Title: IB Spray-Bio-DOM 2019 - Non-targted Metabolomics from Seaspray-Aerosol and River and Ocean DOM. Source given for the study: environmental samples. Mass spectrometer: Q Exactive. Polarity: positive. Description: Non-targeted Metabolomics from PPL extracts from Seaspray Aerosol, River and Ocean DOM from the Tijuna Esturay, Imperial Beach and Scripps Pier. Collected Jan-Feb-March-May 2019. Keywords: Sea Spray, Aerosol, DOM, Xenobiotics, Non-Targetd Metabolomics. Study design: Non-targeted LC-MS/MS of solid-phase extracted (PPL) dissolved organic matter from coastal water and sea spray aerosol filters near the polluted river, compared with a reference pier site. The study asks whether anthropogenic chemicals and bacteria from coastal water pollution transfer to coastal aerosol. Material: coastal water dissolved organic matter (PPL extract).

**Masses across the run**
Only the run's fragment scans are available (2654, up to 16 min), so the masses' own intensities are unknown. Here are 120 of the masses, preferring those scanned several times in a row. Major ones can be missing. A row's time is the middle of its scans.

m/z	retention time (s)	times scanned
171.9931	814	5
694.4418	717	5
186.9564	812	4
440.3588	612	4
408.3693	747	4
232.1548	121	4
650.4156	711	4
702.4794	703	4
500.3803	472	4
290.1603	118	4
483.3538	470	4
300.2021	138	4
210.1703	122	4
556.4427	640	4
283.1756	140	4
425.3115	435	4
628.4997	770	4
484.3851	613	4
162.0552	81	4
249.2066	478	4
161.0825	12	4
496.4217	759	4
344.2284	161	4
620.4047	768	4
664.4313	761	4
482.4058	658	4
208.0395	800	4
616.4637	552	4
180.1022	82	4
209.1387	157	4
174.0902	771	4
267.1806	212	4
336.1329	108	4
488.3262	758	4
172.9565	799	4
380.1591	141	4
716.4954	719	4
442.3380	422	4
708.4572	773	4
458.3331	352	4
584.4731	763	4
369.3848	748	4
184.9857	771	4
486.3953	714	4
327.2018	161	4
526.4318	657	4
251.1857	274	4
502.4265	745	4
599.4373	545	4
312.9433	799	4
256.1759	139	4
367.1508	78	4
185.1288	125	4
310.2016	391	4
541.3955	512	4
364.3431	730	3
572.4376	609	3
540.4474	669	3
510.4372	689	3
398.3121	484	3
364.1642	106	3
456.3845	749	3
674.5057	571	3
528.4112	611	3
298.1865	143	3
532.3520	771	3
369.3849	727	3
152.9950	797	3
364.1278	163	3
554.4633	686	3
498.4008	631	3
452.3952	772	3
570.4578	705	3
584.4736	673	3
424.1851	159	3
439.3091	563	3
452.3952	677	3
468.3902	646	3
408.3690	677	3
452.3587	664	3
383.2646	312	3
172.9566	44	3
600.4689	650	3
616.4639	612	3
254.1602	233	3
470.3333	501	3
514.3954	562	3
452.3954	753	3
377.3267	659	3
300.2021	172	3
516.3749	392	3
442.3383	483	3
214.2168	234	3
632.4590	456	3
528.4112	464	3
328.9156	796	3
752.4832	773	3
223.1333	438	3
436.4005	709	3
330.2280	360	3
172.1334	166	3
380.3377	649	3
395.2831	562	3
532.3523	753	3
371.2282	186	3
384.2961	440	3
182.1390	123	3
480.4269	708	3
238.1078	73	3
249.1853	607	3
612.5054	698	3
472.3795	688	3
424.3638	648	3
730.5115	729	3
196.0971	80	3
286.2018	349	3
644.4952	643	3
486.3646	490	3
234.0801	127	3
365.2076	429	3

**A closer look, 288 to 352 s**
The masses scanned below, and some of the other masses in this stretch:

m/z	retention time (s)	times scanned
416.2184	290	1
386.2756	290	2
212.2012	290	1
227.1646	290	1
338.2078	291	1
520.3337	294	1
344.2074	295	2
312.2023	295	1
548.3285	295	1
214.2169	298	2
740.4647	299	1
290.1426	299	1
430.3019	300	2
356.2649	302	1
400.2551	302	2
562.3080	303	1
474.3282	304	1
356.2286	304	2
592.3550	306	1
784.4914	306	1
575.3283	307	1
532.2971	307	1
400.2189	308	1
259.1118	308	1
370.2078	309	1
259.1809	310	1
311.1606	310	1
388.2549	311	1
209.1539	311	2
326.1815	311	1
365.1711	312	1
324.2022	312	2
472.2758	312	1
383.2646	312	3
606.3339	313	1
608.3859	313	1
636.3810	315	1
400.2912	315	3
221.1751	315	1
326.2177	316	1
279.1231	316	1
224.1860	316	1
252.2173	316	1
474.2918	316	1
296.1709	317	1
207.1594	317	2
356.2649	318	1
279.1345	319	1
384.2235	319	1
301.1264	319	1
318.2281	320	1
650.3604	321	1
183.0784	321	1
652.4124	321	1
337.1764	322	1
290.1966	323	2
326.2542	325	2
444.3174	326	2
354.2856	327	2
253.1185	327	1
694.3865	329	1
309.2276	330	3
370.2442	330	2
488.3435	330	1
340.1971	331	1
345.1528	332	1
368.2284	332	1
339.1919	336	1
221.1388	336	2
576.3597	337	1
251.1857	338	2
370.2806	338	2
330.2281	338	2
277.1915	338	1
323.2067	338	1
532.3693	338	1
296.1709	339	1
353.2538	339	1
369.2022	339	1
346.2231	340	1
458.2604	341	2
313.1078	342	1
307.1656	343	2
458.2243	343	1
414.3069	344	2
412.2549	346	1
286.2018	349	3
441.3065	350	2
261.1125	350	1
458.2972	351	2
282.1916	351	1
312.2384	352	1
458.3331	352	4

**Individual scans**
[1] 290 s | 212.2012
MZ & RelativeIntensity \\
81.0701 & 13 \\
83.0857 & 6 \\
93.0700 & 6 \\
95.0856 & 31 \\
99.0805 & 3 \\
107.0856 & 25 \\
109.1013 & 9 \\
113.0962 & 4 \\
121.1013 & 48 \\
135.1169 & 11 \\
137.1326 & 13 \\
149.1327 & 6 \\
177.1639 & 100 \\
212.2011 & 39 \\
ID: The ion is C13H26NO+.
Peaks:
- 81.0701 C6H9+ loss of C7H17NO
- 83.0857 C6H11+ loss of C7H15NO
- 93.0700 C7H9+
- 95.0856 C7H11+ loss of C6H15NO
- 107.0856 C8H11+
- 109.1013 C8H13+ loss of C5H13NO
- 113.0962 C7H13O+ loss of C6H13N
- 135.1169 C10H15+
- 137.1326 C10H17+ loss of C3H9NO
- 149.1327 C11H17+
- 177.1639 C13H21+ loss of H2O + NH3
- 212.2011 C13H26NO+ (precursor)

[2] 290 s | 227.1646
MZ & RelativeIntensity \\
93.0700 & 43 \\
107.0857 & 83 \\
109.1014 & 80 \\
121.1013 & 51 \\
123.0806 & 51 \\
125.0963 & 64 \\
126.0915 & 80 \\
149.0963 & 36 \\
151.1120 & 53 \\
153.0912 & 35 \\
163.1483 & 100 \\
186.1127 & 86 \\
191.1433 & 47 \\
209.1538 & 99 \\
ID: The ion is C13H23O3+.
Peaks:
- 93.0700 C7H9+ loss of C6H14O3
- 107.0857 C8H11+ loss of C5H12O3
- 109.1014 C8H13+ loss of C5H10O3
- 121.1013 C9H13+ loss of C4H10O3
- 123.0806 C8H11O+ loss of C5H12O2
- 125.0963 C8H13O+ loss of C5H10O2
- 149.0963 C10H13O+
- 151.1120 C10H15O+ loss of C3H8O2
- 153.0912 C9H13O2+ loss of C4H10O
- 163.1483 C12H19+ loss of CH2O2 + H2O
- 191.1433 C13H19O+ loss of 2 H2O
- 209.1538 C13H21O2+ loss of H2O

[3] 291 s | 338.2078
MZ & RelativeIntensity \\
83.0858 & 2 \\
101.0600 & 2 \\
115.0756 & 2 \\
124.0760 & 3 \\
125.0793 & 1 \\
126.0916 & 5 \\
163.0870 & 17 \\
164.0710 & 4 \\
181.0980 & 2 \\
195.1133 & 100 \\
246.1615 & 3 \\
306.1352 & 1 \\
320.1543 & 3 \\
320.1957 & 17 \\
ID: Likely formula C17H27N3O4 ([M+H]+, ion C17H28N3O4+).
Peaks:
- 126.0916 C7H12NO+
- 163.0870 C9H11N2O+ loss of C8H17NO3
- 164.0710 C9H10NO2+ loss of C8H18N2O2
- 195.1133 C10H15N2O2+ loss of C7H13NO2

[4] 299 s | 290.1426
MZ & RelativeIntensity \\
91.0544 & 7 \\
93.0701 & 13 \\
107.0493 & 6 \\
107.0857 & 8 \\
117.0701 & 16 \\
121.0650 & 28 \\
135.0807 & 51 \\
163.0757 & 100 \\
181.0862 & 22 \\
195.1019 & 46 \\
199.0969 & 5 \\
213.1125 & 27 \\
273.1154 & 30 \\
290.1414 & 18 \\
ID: Formula only (level 4): ion C13H24NO4S+; adduct uncertain.
Peaks:
- 91.0544 C7H7+
- 93.0701 C7H9+ loss of C6H15NO4S
- 107.0493 C7H7O+
- 107.0857 C8H11+ loss of C5H13NO4S
- 117.0701 C9H9+
- 121.0650 C8H9O+
- 135.0807 C9H11O+
- 163.0757 C10H11O2+
- 181.0862 C10H13O3+
- 195.1019 C11H15O3+
- 199.0969 C10H15O4+ loss of C3H9NS
- 213.1125 C11H17O4+ loss of C2H7NS
- 273.1154 C13H21O4S+ loss of NH3
- 290.1414 C13H24NO4S+ (precursor)

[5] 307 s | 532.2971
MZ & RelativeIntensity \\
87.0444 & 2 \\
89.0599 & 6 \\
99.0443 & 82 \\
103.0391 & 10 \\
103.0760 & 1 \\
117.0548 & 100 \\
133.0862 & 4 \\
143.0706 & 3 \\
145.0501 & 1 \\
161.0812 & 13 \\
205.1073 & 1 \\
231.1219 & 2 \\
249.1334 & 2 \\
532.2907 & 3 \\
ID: Tentatively O=C(O)CCOCCOCCOCCOCCOCCOCCOCCOCCOCCC(=O)O or a related isomer (C22H42O13, [M+NH4]+).
Chance of each structure for C22H42O13 [M+NH4]+:
- O=C(O)CCOCCOCCOCCOCCOCCOCCOCCOCCOCCC(=O)O (38%)
- O=C(CCOCCC(=O)OCCOCCOCCOCCO)OCCOCCOCCOCCO (in silico) (5%)
- none of these (57%)
Peaks:
- 89.0599 C4H9O2+
- 99.0443 C5H7O2+
- 103.0391 C4H7O3+
- 117.0548 C5H9O3+
- 133.0862 C6H13O3+
- 161.0812 C7H13O4+

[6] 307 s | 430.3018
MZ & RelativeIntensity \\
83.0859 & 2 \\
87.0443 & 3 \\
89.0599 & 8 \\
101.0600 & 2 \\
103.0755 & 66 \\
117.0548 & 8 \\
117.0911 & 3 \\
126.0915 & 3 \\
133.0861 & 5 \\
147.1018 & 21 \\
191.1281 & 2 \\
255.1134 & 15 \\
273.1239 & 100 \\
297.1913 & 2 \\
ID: Likely formula C19H40O9 ([M+NH4]+, ion C19H44NO9+). Much of the strong signal is not assigned to this ion.

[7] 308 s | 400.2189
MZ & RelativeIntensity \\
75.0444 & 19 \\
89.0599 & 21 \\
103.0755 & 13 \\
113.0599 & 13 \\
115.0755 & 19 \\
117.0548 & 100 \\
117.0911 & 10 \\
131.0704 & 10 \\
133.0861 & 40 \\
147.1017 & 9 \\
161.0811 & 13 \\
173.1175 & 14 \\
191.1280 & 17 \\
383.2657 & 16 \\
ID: Likely formula C16H30O10 ([M+NH4]+, ion C16H34NO10+).
Peaks:
- 75.0444 C3H7O2+
- 89.0599 C4H9O2+
- 103.0755 C5H11O2+
- 113.0599 C6H9O2+
- 115.0755 C6H11O2+
- 117.0548 C5H9O3+
- 117.0911 C6H13O2+
- 131.0704 C6H11O3+
- 133.0861 C6H13O3+
- 147.1017 C7H15O3+
- 161.0811 C7H13O4+
- 173.1175 C9H17O3+
- 191.1280 C9H19O4+

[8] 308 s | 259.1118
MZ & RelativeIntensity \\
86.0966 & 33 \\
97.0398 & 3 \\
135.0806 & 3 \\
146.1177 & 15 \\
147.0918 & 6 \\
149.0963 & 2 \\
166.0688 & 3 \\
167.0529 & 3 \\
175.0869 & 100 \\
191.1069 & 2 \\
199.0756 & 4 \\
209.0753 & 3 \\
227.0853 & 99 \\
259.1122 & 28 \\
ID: [M+H]+ of C11H18N2O3S; best candidate, uncertain: COC(=O)CCCCC1SCC2NC(=O)NC21.
Chance of each structure for C11H18N2O3S [M+H]+:
- COC(=O)CCCCC1SCC2NC(=O)NC21 (59%)
- none of these (41%)
Peaks:
- 86.0966 C5H12N+ loss of C6H7NO3S
- 146.1177 C7H16NO2+ loss of C4H3NOS
- 147.0918 C9H11N2+
- 175.0869 C10H11N2O+
- 227.0853 C10H15N2O2S+ loss of CH4O
- 259.1122 C11H19N2O3S+ (precursor)

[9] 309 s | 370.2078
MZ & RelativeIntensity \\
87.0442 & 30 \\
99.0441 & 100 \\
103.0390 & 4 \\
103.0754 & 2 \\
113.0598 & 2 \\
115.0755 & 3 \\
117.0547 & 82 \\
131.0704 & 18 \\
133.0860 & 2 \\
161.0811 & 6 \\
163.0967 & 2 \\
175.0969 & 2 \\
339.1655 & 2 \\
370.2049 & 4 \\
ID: Tentatively COC(=O)CCOCCOCCOCCOCCOCCC(=O)O or a related isomer (C15H28O9, [M+NH4]+).
Chance of each structure for C15H28O9 [M+NH4]+:
- COC(=O)CCOCCOCCOCCOCCOCCC(=O)O (36%)
- COC(=O)CCOCCOCCOCCOCCOCC(=O)OC (16%)
- none of these (48%)
Peaks:
- 87.0442 C4H7O2+
- 99.0441 C5H7O2+
- 117.0547 C5H9O3+
- 131.0704 C6H11O3+
- 161.0811 C7H13O4+
- 370.2049 C15H32NO9+ (precursor)

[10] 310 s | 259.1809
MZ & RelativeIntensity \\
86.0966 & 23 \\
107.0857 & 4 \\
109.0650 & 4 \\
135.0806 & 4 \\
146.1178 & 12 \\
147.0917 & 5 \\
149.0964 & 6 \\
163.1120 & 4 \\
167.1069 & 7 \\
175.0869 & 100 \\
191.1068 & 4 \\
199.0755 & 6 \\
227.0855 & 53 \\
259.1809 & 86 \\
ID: The ion is C16H23N2O+. A better scan would help confirm this.
Peaks:
- 86.0966 C5H12N+ loss of C11H11NO
- 107.0857 C8H11+ loss of C8H12N2O
- 135.0806 C9H11O+ loss of C7H12N2
- 147.0917 C9H11N2+ loss of C7H12O
- 149.0964 C10H13O+ loss of C6H10N2
- 175.0869 C10H11N2O+ loss of C6H12
- 259.1809 C16H23N2O+ (precursor)

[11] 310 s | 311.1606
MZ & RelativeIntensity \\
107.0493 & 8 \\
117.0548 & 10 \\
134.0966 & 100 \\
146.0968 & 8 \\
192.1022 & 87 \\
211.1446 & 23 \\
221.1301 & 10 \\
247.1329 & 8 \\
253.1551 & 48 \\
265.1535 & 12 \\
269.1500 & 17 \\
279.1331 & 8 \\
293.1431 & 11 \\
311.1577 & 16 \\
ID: Best ion formula, uncertain: C15H23N2O5+.
Peaks:
- 107.0493 C7H7O+
- 117.0548 C5H9O3+ loss of C10H14N2O2
- 134.0966 C9H12N+ loss of C6H11NO5
- 146.0968 C10H12N+ loss of C5H11NO5
- 192.1022 C11H14NO2+ loss of C4H9NO3
- 211.1446 C11H19N2O2+ loss of C4H4O3
- 253.1551 C13H21N2O3+ loss of C2H2O2
- 269.1500 C13H21N2O4+ loss of C2H2O
- 311.1577 C15H23N2O5+ (precursor)

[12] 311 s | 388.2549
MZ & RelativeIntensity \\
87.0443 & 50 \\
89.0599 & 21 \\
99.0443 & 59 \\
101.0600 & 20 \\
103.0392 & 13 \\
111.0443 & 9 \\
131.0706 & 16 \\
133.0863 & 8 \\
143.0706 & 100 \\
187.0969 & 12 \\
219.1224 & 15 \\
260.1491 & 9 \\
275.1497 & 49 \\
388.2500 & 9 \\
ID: Best ion formula, uncertain: C16H38NO9+.
Peaks:
- 87.0443 C4H7O2+
- 89.0599 C4H9O2+
- 99.0443 C5H7O2+
- 101.0600 C5H9O2+
- 103.0392 C4H7O3+
- 111.0443 C6H7O2+
- 131.0706 C6H11O3+
- 133.0863 C6H13O3+
- 143.0706 C7H11O3+
- 187.0969 C9H15O4+
- 275.1497 C13H23O6+

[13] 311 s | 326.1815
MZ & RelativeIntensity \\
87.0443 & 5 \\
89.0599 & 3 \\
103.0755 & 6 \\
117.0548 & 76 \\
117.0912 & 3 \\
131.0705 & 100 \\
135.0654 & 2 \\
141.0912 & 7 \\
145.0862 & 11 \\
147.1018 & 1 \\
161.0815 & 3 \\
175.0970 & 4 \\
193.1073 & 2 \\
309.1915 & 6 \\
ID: Best ion formula, uncertain: C13H28NO8+.
Chance of each structure for C13H24O8 [M+NH4]+:
- COC(=O)CCOCCOCCOCCOCCC(=O)O (18%)
- COC(=O)COCCOCCOCCOCCOCC=O (5%)
- none of these (77%)
Peaks:
- 87.0443 C4H7O2+
- 103.0755 C5H11O2+
- 117.0548 C5H9O3+
- 131.0705 C6H11O3+ loss of C7H17NO5
- 141.0912 C8H13O2+
- 145.0862 C7H13O3+ loss of C6H15NO5
- 175.0970 C8H15O4+ loss of C5H13NO4

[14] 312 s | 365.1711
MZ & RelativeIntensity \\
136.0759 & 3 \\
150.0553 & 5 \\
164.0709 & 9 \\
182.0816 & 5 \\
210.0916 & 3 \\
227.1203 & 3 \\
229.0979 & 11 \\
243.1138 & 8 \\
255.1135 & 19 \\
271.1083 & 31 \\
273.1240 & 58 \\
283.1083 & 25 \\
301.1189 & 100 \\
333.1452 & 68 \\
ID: Likely formula C18H24N2O6 ([M+H]+, ion C18H25N2O6+).
Peaks:
- 150.0553 C8H8NO2+
- 164.0709 C9H10NO2+
- 182.0816 C9H12NO3+ loss of C9H13NO3
- 229.0979 C13H13N2O2+ loss of C5H12O4
- 243.1138 C14H15N2O2+ loss of C4H10O4
- 255.1135 C15H15N2O2+
- 271.1083 C15H15N2O3+
- 273.1240 C15H17N2O3+ loss of C3H8O3
- 283.1083 C16H15N2O3+
- 301.1189 C16H17N2O4+
- 333.1452 C17H21N2O5+ loss of CH4O

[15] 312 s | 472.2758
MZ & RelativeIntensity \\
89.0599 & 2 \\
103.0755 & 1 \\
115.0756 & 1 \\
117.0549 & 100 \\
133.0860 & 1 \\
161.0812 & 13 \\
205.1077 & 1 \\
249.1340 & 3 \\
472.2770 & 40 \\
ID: Likely formula C20H38O11 ([M+NH4]+, ion C20H42NO11+).
Chance of each structure for C20H38O11 [M+NH4]+:
- CCOC(=O)CCOCCOCCOCCOCCOCCOCCOCC(=O)OC (12%)
- COC(=O)COCCOCCOCCOCCOCCOCCOCCOCC(C)=O (in silico) (5%)
- COC(=O)CCCOCCOCCOCCOCCOCCOCCOCC(=O)OC (in silico) (3%)
- none of these (80%)
Peaks:
- 117.0549 C5H9O3+
- 161.0812 C7H13O4+
- 472.2770 C20H42NO11+ (precursor)

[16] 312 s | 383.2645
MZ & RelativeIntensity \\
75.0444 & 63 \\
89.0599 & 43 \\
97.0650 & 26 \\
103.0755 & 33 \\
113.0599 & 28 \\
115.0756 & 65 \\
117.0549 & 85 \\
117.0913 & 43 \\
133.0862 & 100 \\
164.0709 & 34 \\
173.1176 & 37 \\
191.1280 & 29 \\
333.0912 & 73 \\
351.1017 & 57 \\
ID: Best ion formula, uncertain: C18H39O8+. This spectrum alone may not be enough to confirm it.
Peaks:
- 75.0444 C3H7O2+
- 89.0599 C4H9O2+
- 97.0650 C6H9O+
- 103.0755 C5H11O2+
- 113.0599 C6H9O2+
- 115.0756 C6H11O2+
- 117.0549 C5H9O3+
- 117.0913 C6H13O2+
- 133.0862 C6H13O3+
- 173.1176 C9H17O3+
- 191.1280 C9H19O4+ loss of C9H20O4

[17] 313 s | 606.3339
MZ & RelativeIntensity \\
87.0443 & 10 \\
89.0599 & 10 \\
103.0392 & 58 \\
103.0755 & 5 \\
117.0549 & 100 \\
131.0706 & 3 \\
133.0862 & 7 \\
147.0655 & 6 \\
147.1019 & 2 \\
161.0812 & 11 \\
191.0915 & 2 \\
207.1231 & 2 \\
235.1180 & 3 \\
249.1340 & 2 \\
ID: [M+NH4]+ of C25H48O15, probably COC(=O)COCCOCCOCCOCCOCCOCCOCCOCCOCCOCCOCC(=O)O. Likely class: Carboxylic acids and derivatives.
Chance of each structure for C25H48O15 [M+NH4]+:
- COC(=O)COCCOCCOCCOCCOCCOCCOCCOCCOCCOCCOCC(=O)O (71%)
- none of these (29%)
Peaks:
- 87.0443 C4H7O2+
- 89.0599 C4H9O2+
- 103.0392 C4H7O3+
- 103.0755 C5H11O2+
- 117.0549 C5H9O3+ from *CCOCC(=O)OC
- 133.0862 C6H13O3+
- 147.0655 C6H11O4+
- 161.0812 C7H13O4+ from *CCOCCOCC(=O)OC

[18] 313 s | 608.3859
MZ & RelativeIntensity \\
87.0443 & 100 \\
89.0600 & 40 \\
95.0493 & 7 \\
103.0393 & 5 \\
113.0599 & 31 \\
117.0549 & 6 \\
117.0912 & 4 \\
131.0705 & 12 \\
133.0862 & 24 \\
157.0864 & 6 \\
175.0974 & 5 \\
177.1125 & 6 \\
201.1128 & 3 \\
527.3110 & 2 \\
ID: [M+NH4]+ of C26H54O14, probably HO-PEG13-OH, OCCOCCOCCOCCOCCOCCOCCOCCOCCOCCOCCOCCOCCO. Likely class: Organooxygen compounds.
Chance of each structure for C26H54O14 [M+NH4]+:
- HO-PEG13-OH, OCCOCCOCCOCCOCCOCCOCCOCCOCCOCCOCCOCCOCCO (79%)
- none of these (21%)
Peaks:
- 87.0443 C4H7O2+
- 89.0600 C4H9O2+ from *CCOCCO
- 95.0493 C6H7O+
- 103.0393 C4H7O3+
- 113.0599 C6H9O2+
- 117.0549 C5H9O3+
- 117.0912 C6H13O2+
- 131.0705 C6H11O3+
- 133.0862 C6H13O3+ from *CCOCCOCCO
- 157.0864 C8H13O3+
- 175.0974 C8H15O4+
- 177.1125 C8H17O4+ from *CCOCCOCCOCCO

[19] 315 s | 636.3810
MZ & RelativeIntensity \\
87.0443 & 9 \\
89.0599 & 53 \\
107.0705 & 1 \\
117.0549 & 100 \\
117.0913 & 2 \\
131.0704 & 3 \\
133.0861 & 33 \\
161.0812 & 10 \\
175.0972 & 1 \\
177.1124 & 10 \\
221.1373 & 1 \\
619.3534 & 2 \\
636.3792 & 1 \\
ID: [M+NH4]+ of C27H54O15, probably COC(=O)COCCOCCOCCOCCOCCOCCOCCOCCOCCOCCOCCOCCO. Likely class: Carboxylic acids and derivatives.
Chance of each structure for C27H54O15 [M+NH4]+:
- COC(=O)COCCOCCOCCOCCOCCOCCOCCOCCOCCOCCOCCOCCO (74%)
- O=C(O)CCOCCOCCOCCOCCOCCOCCOCCOCCOCCOCCOCCOCCO (6%)
- none of these (20%)
Peaks:
- 87.0443 C4H7O2+
- 89.0599 C4H9O2+ from *CCOCCO
- 117.0549 C5H9O3+
- 133.0861 C6H13O3+ from *CCOCCOCCO
- 161.0812 C7H13O4+
- 177.1124 C8H17O4+ from *CCOCCOCCOCCO
- 636.3792 C27H58NO15+ (precursor)

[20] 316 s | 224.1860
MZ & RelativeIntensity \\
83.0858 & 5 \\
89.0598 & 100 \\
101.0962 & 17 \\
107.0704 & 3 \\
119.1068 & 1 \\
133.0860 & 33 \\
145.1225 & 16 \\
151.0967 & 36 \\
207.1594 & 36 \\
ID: [M+NH4]+ of C10H22O4: Triethylene glycol monobutyl ether, CCCCOCCOCCOCCO. Likely class: Organooxygen compounds.
Chance of each structure for C10H22O4 [M+NH4]+:
- Triethylene glycol monobutyl ether, CCCCOCCOCCOCCO (96%)
- none of these (4%)
Peaks:
- 83.0858 C6H11+
- 89.0598 C4H9O2+ from *CCOCCO
- 101.0962 C6H13O+ from *CCOCCCC
- 145.1225 C8H17O2+ from *CCOCCOCCCC
- 151.0967 C6H15O4+ from *OCCOCCOCCO
- 207.1594 C10H23O4+ loss of NH3

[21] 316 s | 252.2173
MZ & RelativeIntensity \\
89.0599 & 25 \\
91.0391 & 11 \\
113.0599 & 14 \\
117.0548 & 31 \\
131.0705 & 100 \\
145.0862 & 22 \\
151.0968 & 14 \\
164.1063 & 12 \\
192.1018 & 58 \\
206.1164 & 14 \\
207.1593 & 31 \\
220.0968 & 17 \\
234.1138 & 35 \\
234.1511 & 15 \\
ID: Likely formula C12H26O4 ([M+NH4]+, ion C12H30NO4+).
Peaks:
- 89.0599 C4H9O2+
- 91.0391 C3H7O3+
- 113.0599 C6H9O2+
- 117.0548 C5H9O3+
- 131.0705 C6H11O3+
- 151.0968 C6H15O4+ loss of C6H15N
- 207.1593 C10H23O4+ loss of C2H7N

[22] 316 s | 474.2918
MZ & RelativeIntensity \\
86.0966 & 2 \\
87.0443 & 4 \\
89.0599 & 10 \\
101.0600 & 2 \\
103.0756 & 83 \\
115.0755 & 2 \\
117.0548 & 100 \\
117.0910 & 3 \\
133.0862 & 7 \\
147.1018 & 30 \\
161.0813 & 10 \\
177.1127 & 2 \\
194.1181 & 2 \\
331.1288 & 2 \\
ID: [M+NH4]+ of C20H40O11; best candidate, uncertain: COCCOCCOCCOCCOCCOCCOCCOCCOCC(=O)OC. Likely class: Carboxylic acids and derivatives.
Chance of each structure for C20H40O11 [M+NH4]+:
- COCCOCCOCCOCCOCCOCCOCCOCCOCC(=O)OC (68%)
- COCCOCCOCCOCCOCCOCCOCCOCCOCCC(=O)O (5%)
- none of these (27%)
Peaks:
- 89.0599 C4H9O2+
- 103.0756 C5H11O2+
- 117.0548 C5H9O3+
- 133.0862 C6H13O3+
- 147.1018 C7H15O3+
- 161.0813 C7H13O4+

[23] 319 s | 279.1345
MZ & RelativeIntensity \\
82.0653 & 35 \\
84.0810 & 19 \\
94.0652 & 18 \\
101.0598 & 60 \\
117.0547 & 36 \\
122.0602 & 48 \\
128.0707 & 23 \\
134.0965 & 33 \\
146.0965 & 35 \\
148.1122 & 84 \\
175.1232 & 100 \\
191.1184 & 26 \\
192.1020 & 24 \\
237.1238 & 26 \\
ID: Best ion formula, uncertain: C14H19N2O4+.
Peaks:
- 82.0653 C5H8N+ loss of C9H11NO4
- 84.0810 C5H10N+ loss of C9H9NO4
- 94.0652 C6H8N+ loss of C8H11NO4
- 101.0598 C5H9O2+ loss of C9H10N2O2
- 117.0547 C5H9O3+ loss of C9H10N2O
- 122.0602 C7H8NO+ loss of C7H11NO3
- 128.0707 C6H10NO2+ loss of C8H9NO2
- 134.0965 C9H12N+ loss of C5H7NO4
- 146.0965 C10H12N+ loss of C4H7NO4
- 148.1122 C10H14N+ loss of C4H5NO4
- 175.1232 C11H15N2+ loss of C3H4O4
- 191.1184 C11H15N2O+ loss of C3H4O3
- 192.1020 C11H14NO2+ loss of C3H5NO2
- 237.1238 C12H17N2O3+ loss of C2H2O

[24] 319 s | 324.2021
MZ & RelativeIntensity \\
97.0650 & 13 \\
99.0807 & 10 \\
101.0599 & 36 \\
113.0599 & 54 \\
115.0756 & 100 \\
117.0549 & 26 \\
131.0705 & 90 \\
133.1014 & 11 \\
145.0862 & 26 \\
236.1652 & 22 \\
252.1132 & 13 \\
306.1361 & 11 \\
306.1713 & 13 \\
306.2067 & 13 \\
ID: Likely formula C14H26O7 ([M+NH4]+, ion C14H30NO7+).
Peaks:
- 97.0650 C6H9O+
- 99.0807 C6H11O+
- 101.0599 C5H9O2+
- 113.0599 C6H9O2+
- 115.0756 C6H11O2+
- 117.0549 C5H9O3+
- 131.0705 C6H11O3+ loss of C8H19NO4
- 133.1014 C10H13+
- 145.0862 C7H13O3+ loss of C7H17NO4

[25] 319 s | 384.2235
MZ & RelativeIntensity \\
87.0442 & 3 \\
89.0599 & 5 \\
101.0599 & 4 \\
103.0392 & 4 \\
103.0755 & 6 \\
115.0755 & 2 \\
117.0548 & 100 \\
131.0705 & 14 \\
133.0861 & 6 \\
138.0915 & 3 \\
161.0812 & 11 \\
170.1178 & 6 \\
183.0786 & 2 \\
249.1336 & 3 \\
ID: Likely formula C16H30O9 ([M+NH4]+, ion C16H34NO9+). A better scan would help confirm this.
Peaks:
- 89.0599 C4H9O2+
- 103.0392 C4H7O3+
- 103.0755 C5H11O2+
- 117.0548 C5H9O3+
- 131.0705 C6H11O3+
- 133.0861 C6H13O3+
- 161.0812 C7H13O4+
- 170.1178 C9H16NO2+

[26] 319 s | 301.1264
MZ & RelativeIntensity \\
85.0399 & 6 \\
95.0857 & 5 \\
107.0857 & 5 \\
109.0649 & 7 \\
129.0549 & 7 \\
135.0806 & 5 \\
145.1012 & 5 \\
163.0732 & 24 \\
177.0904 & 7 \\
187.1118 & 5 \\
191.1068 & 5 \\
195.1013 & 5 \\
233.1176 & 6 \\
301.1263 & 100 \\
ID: Likely formula C12H22O7 ([M+Na]+, ion C12H22NaO7+). This ion alone may not settle the call.
Peaks:
- 95.0857 C7H11+
- 107.0857 C8H11+
- 109.0649 C7H9O+
- 129.0549 C6H9O3+ loss of C6H13NaO4
- 135.0806 C9H11O+
- 145.1012 C11H13+
- 163.0732 C8H12NaO2+ loss of C4H10O5
- 177.0904 C11H13O2+
- 195.1013 C11H15O3+
- 301.1263 C12H22NaO7+ (precursor)

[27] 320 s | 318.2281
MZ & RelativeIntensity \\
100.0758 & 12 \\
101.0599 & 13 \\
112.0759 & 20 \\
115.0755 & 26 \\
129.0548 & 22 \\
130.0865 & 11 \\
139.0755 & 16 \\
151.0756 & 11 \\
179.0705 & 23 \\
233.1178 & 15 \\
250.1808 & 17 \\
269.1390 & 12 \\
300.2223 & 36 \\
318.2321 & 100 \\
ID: By mass alone: 130.0865 C6H12NO2+, 129.0548 C6H9O3+, 115.0755 C6H11O2+, 112.0759 C6H10NO+, 101.0599 C5H9O2+, 100.0758 C5H10NO+. No formula scored well. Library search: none.

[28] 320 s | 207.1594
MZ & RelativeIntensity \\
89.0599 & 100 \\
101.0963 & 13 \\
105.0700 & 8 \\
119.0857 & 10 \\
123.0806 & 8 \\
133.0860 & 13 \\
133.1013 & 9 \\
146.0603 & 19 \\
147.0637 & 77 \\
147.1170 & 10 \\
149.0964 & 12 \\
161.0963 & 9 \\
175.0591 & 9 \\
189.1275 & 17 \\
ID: Elutes with scan 20, and the two masses fit one molecule, C10H22O4, as [M+NH4]+ there and [M+H]+ here. Tentatively Triethylene glycol monobutyl ether, CCCCOCCOCCOCCO or a related isomer (C10H22O4, [M+H]+). Likely class: Organooxygen compounds.
Chance of each structure for C10H22O4 [M+H]+:
- Triethylene glycol monobutyl ether, CCCCOCCOCCOCCO (13%)
- none of these (87%)
Peaks:
- 89.0599 C4H9O2+ loss of C6H14O2
- 101.0963 C6H13O+ loss of C4H10O3
- 105.0700 C8H9+
- 119.0857 C9H11+
- 123.0806 C8H11O+
- 133.0860 C6H13O3+ loss of C4H10O

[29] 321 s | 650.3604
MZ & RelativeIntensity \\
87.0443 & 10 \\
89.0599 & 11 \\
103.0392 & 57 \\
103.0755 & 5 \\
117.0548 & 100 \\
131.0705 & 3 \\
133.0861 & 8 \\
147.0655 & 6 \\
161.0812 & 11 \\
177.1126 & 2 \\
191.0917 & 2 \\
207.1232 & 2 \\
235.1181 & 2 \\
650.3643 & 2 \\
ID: [M+NH4]+ of C27H52O16, probably COC(=O)COCCOCCOCCOCCOCCOCCOCCOCCOCCOCCOCCOCC(=O)O. Likely class: Carboxylic acids and derivatives.
Chance of each structure for C27H52O16 [M+NH4]+:
- COC(=O)COCCOCCOCCOCCOCCOCCOCCOCCOCCOCCOCCOCC(=O)O (71%)
- none of these (29%)
Peaks:
- 87.0443 C4H7O2+
- 89.0599 C4H9O2+
- 103.0392 C4H7O3+
- 103.0755 C5H11O2+
- 117.0548 C5H9O3+ from *CCOCC(=O)OC
- 133.0861 C6H13O3+
- 147.0655 C6H11O4+
- 161.0812 C7H13O4+ from *CCOCCOCC(=O)OC
- 650.3643 C27H56NO16+ (precursor)

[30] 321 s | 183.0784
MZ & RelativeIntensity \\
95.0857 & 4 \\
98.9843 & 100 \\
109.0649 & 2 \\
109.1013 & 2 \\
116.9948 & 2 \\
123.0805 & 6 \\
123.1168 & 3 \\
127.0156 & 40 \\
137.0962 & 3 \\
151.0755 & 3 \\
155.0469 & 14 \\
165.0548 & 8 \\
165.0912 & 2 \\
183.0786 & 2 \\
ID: [M+H]+ of C6H15O4P: Triethyl phosphate, CCOP(=O)(OCC)OCC. Likely class: Organic phosphoric acids and derivatives. A better scan would help confirm this.
Chance of each structure for C6H15O4P [M+H]+:
- Triethyl phosphate, CCOP(=O)(OCC)OCC (91%)
- none of these (9%)
Peaks:
- 98.9843 H4O4P+ loss of C6H12
- 127.0156 C2H8O4P+ loss of C4H8
- 155.0469 C4H12O4P+ loss of C2H4
- 183.0786 C6H16O4P+ (precursor)

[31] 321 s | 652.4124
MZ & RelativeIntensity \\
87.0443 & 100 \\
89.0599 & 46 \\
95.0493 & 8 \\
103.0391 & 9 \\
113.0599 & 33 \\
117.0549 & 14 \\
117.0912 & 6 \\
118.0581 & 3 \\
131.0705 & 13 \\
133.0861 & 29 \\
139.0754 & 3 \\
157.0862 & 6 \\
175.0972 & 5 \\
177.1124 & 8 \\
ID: [M+NH4]+ of C28H58O15; best candidate, uncertain: HO-PEG14-OH, OCCOCCOCCOCCOCCOCCOCCOCCOCCOCCOCCOCCOCCOCCO.
Chance of each structure for C28H58O15 [M+NH4]+:
- HO-PEG14-OH, OCCOCCOCCOCCOCCOCCOCCOCCOCCOCCOCCOCCOCCOCCO (68%)
- none of these (32%)
Peaks:
- 87.0443 C4H7O2+
- 89.0599 C4H9O2+
- 95.0493 C6H7O+
- 103.0391 C4H7O3+
- 113.0599 C6H9O2+
- 117.0549 C5H9O3+
- 117.0912 C6H13O2+
- 131.0705 C6H11O3+
- 133.0861 C6H13O3+
- 157.0862 C8H13O3+
- 175.0972 C8H15O4+
- 177.1124 C8H17O4+

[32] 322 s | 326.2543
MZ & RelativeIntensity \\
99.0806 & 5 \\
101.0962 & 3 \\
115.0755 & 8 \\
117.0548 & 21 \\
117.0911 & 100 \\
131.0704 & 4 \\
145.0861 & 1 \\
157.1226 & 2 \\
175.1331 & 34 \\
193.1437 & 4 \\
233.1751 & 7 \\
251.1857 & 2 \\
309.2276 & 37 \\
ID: Tentatively PPG (5), CC(O)COC(C)COC(C)COC(C)COC(C)CO or a related isomer (C15H32O6, [M+NH4]+). Likely class: Organooxygen compounds.
Chance of each structure for C15H32O6 [M+NH4]+:
- PPG (5), CC(O)COC(C)COC(C)COC(C)COC(C)CO (33%)
- OCCCOCCCOCCCOCCCOCCCO (22%)
- CC(O)COCC(C)OCC(C)OCC(C)OCC(C)O (in silico) (6%)
- CC(O)COC(C)COCC(C)OCC(C)OCC(C)O (4%)
- CC(O)COCC(C)OC(C)COCC(C)OC(C)CO (3%)
- none of these (32%)
Peaks:
- 99.0806 C6H11O+
- 115.0755 C6H11O2+
- 117.0548 C5H9O3+
- 117.0911 C6H13O2+
- 175.1331 C9H19O3+
- 233.1751 C12H25O4+
- 309.2276 C15H33O6+ loss of NH3

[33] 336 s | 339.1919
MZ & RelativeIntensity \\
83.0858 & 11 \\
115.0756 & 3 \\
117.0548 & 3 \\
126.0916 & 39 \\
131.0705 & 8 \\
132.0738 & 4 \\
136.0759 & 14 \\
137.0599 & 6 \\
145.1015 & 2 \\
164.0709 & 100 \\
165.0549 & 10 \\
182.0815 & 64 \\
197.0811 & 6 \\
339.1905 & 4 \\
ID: The ion is best explained as C17H27N2O5+.
Peaks:
- 83.0858 C6H11+
- 126.0916 C7H12NO+
- 131.0705 C6H11O3+
- 136.0759 C8H10NO+
- 137.0599 C8H9O2+
- 164.0709 C9H10NO2+ loss of C8H17NO3
- 165.0549 C9H9O3+ loss of C8H18N2O2
- 182.0815 C9H12NO3+ loss of C8H15NO2
- 197.0811 C10H13O4+ loss of C7H14N2O
- 339.1905 C17H27N2O5+ (precursor)

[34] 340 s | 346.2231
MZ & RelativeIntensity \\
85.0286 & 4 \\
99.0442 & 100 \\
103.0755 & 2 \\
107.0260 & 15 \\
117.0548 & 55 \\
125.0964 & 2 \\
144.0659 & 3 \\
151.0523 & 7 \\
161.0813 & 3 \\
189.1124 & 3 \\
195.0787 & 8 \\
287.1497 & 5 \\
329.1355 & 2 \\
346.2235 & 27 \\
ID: The ion is C17H32NO6+.
Peaks:
- 85.0286 C4H5O2+
- 99.0442 C5H7O2+
- 117.0548 C5H9O3+
- 287.1497 C14H23O6+ loss of C3H9N
- 346.2235 C17H32NO6+ (precursor)

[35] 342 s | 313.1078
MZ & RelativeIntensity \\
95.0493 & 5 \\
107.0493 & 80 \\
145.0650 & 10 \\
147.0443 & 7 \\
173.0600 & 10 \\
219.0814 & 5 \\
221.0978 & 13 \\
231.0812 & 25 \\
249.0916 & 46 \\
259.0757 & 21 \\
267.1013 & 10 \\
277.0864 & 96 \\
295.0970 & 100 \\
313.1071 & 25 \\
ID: The ion is C18H17O5+.
Peaks:
- 95.0493 C6H7O+
- 107.0493 C7H7O+
- 145.0650 C10H9O+ loss of C8H8O4
- 147.0443 C9H7O2+ loss of C9H10O3
- 173.0600 C11H9O2+ loss of C7H8O3
- 219.0814 C16H11O+ loss of C2H6O4
- 231.0812 C17H11O+
- 249.0916 C17H13O2+ loss of CH2O2 + H2O
- 259.0757 C18H11O2+ loss of 3 H2O
- 267.1013 C17H15O3+ loss of CH2O2
- 277.0864 C18H13O3+ loss of 2 H2O
- 295.0970 C18H15O4+ loss of H2O
- 313.1071 C18H17O5+ (precursor)

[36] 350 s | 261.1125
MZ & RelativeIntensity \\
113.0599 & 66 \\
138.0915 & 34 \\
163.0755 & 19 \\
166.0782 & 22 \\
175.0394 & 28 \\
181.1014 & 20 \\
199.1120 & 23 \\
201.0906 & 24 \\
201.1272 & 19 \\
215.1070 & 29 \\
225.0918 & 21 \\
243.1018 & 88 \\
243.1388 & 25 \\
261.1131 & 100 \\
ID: The ion is C15H17O4+.
Peaks:
- 113.0599 C6H9O2+ loss of C9H8O2
- 163.0755 C10H11O2+ loss of C5H6O2
- 166.0782 C13H10+•
- 175.0394 C10H7O3+ loss of C5H10O
- 181.1014 C14H13+ loss of CH4O4
- 199.1120 C14H15O+ loss of CH2O3
- 201.0906 C13H13O2+ loss of C2H4O2
- 215.1070 C14H15O2+ loss of CH2O2
- 225.0918 C15H13O2+ loss of 2 H2O
- 243.1018 C15H15O3+ loss of H2O
- 261.1131 C15H17O4+ (precursor)

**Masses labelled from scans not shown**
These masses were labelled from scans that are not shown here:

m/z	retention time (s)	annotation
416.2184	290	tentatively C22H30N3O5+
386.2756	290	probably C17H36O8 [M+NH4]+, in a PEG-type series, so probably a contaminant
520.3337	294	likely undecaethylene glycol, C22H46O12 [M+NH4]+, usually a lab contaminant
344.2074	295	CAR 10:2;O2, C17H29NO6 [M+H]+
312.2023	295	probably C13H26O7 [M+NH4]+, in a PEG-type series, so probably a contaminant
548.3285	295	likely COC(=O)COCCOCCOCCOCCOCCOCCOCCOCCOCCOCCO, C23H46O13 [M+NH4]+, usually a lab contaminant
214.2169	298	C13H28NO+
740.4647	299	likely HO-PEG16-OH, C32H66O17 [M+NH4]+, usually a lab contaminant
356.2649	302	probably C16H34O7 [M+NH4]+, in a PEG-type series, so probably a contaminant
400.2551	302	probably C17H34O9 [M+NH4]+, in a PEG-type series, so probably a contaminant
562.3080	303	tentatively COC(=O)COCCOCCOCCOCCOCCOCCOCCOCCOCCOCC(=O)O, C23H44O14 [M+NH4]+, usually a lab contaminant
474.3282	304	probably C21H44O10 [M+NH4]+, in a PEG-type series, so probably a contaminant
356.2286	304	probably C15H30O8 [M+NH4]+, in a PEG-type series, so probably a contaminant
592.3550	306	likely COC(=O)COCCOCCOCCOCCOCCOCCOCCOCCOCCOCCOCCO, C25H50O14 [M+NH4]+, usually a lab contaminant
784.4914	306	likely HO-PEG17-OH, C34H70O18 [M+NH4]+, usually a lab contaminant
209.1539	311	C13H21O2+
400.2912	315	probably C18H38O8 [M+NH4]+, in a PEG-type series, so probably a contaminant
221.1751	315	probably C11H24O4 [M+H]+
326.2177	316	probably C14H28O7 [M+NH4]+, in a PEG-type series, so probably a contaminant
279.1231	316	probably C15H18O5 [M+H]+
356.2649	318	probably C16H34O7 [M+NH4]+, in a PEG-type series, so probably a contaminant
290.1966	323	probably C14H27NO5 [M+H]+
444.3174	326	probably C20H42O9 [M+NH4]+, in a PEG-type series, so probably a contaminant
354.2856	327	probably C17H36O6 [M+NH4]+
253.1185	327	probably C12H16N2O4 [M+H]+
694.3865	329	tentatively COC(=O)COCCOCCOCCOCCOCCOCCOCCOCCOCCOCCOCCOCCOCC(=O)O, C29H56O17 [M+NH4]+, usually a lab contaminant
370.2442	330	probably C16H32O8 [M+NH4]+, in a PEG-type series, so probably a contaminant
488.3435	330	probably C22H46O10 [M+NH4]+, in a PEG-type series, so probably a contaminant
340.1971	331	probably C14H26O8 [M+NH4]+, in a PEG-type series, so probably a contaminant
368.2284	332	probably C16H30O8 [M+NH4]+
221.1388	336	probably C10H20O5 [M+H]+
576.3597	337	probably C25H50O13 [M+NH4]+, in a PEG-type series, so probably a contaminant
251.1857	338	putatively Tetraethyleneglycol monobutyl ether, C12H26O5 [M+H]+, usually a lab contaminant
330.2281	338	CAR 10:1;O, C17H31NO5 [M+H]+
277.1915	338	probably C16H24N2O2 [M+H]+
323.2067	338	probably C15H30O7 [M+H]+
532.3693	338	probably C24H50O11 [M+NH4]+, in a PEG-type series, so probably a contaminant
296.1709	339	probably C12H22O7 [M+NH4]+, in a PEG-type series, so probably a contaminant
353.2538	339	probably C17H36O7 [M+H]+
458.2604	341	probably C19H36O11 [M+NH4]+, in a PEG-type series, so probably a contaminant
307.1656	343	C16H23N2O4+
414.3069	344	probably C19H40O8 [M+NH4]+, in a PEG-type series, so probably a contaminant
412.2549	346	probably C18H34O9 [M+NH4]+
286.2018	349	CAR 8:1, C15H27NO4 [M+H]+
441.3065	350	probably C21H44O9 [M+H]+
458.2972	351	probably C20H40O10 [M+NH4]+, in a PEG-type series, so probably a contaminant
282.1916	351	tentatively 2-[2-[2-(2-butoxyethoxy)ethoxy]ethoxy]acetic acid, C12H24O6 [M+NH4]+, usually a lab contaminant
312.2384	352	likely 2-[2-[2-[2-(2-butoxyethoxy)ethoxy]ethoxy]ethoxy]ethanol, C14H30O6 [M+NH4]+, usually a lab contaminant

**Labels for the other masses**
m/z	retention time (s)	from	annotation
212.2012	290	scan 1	C13H26NO+
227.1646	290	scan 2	C13H23O3+
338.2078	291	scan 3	probably C17H27N3O4 [M+H]+
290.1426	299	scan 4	C13H24NO4S+
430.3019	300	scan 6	probably C19H40O9 [M+NH4]+ (the spectrum may be mixed), in a PEG-type series, so probably a contaminant
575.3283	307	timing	probably [M+H]+ of the molecule that gives 592.3550 (likely COC(=O)COCCOCCOCCOCCOCCOCCOCCOCCOCCOCCOCCO), usually a lab contaminant
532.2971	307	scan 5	tentatively O=C(O)CCOCCOCCOCCOCCOCCOCCOCCOCCOCCC(=O)O or an isomer, C22H42O13 [M+NH4]+, usually a lab contaminant
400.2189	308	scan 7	probably C16H30O10 [M+NH4]+, in a PEG-type series, so probably a contaminant
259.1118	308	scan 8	tentatively COC(=O)CCCCC1SCC2NC(=O)NC21, C11H18N2O3S [M+H]+
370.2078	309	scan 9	tentatively COC(=O)CCOCCOCCOCCOCCOCCC(=O)O or an isomer, C15H28O9 [M+NH4]+, usually a lab contaminant
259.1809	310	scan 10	probably C16H23N2O+
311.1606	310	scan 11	tentatively C15H23N2O5+
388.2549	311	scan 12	tentatively C16H38NO9+
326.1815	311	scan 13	tentatively C13H28NO8+, in a PEG-type series, so probably a contaminant
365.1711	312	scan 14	probably C18H24N2O6 [M+H]+
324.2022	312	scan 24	probably C14H26O7 [M+NH4]+
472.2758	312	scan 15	probably C20H38O11 [M+NH4]+, in a PEG-type series, so probably a contaminant
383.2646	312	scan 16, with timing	probably [M+H]+ of the molecule that gives 400.2912 (C18H38O8), in a PEG-type series, so probably a contaminant
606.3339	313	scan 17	likely COC(=O)COCCOCCOCCOCCOCCOCCOCCOCCOCCOCCOCC(=O)O, C25H48O15 [M+NH4]+, usually a lab contaminant
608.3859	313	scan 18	likely HO-PEG13-OH, C26H54O14 [M+NH4]+, usually a lab contaminant
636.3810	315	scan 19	likely COC(=O)COCCOCCOCCOCCOCCOCCOCCOCCOCCOCCOCCOCCO, C27H54O15 [M+NH4]+, usually a lab contaminant
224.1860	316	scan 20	Triethylene glycol monobutyl ether, C10H22O4 [M+NH4]+, usually a lab contaminant
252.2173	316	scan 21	probably C12H26O4 [M+NH4]+
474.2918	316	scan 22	tentatively COCCOCCOCCOCCOCCOCCOCCOCCOCC(=O)OC, C20H40O11 [M+NH4]+, usually a lab contaminant
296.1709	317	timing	probably [M+NH4]+ of the molecule that gives 301.1264 (C12H22O7)
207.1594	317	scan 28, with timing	probably [M+H]+ of the molecule that gives 224.1860 (Triethylene glycol monobutyl ether), usually a lab contaminant
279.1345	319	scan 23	tentatively C14H19N2O4+
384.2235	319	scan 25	probably C16H30O9 [M+NH4]+, in a PEG-type series, so probably a contaminant
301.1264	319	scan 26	probably C12H22O7 [M+Na]+
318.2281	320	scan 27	not assigned
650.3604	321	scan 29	likely COC(=O)COCCOCCOCCOCCOCCOCCOCCOCCOCCOCCOCCOCC(=O)O, C27H52O16 [M+NH4]+, usually a lab contaminant
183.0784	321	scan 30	likely Triethyl phosphate, C6H15O4P [M+H]+, usually a lab contaminant
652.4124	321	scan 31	tentatively HO-PEG14-OH, C28H58O15 [M+NH4]+, usually a lab contaminant
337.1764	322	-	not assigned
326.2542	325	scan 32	tentatively PPG (5) or an isomer, C15H32O6 [M+NH4]+, usually a lab contaminant
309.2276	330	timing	probably [M+H]+ of the molecule that gives 326.2542 (tentatively PPG (5) or an isomer), usually a lab contaminant
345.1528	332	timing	probably [M+Na]+ of the molecule that gives 340.1971 (C14H26O8), in a PEG-type series, so probably a contaminant
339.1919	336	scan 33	C17H27N2O5+
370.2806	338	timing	probably [M+NH4]+ of the molecule that gives 353.2538 (C17H36O7)
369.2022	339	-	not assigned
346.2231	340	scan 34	C17H32NO6+
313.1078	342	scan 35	C18H17O5+
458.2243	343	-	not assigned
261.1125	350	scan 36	C15H17O4+
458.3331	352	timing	probably [M+NH4]+ of the molecule that gives 441.3065 (C21H44O9)

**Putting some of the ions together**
- At 306 s, 2 masses probably come from one molecule, likely COC(=O)COCCOCCOCCOCCOCCOCCOCCOCCOCCOCCOCCO (C25H50O14), usually a lab contaminant: 592.3550 [M+NH4]+ and 575.3283 [M+H]+.
- At 315 s, 2 masses probably come from one molecule, C18H38O8, in a PEG-type series, so probably a contaminant: 400.2912 [M+NH4]+ and 383.2646 [M+H]+.
- At 316 s, 2 masses probably come from one molecule, Triethylene glycol monobutyl ether (C10H22O4), usually a lab contaminant: 224.1860 [M+NH4]+ and 207.1594 [M+H]+.
- At 319 s, 2 masses probably come from one molecule, C12H22O7: 301.1264 [M+Na]+ and 296.1709 [M+NH4]+.
- At 325 s, 2 masses probably come from one molecule, tentatively PPG (5) or an isomer (C15H32O6), usually a lab contaminant: 326.2542 [M+NH4]+ and 309.2276 [M+H]+.
- At 331 s, 2 masses probably come from one molecule, C14H26O8, in a PEG-type series, so probably a contaminant: 340.1971 [M+NH4]+ and 345.1528 [M+Na]+.
- At 339 s, 2 masses probably come from one molecule, C17H36O7: 353.2538 [M+H]+ and 370.2806 [M+NH4]+.
- At 350 s, 2 masses probably come from one molecule, C21H44O9: 441.3065 [M+H]+ and 458.3331 [M+NH4]+.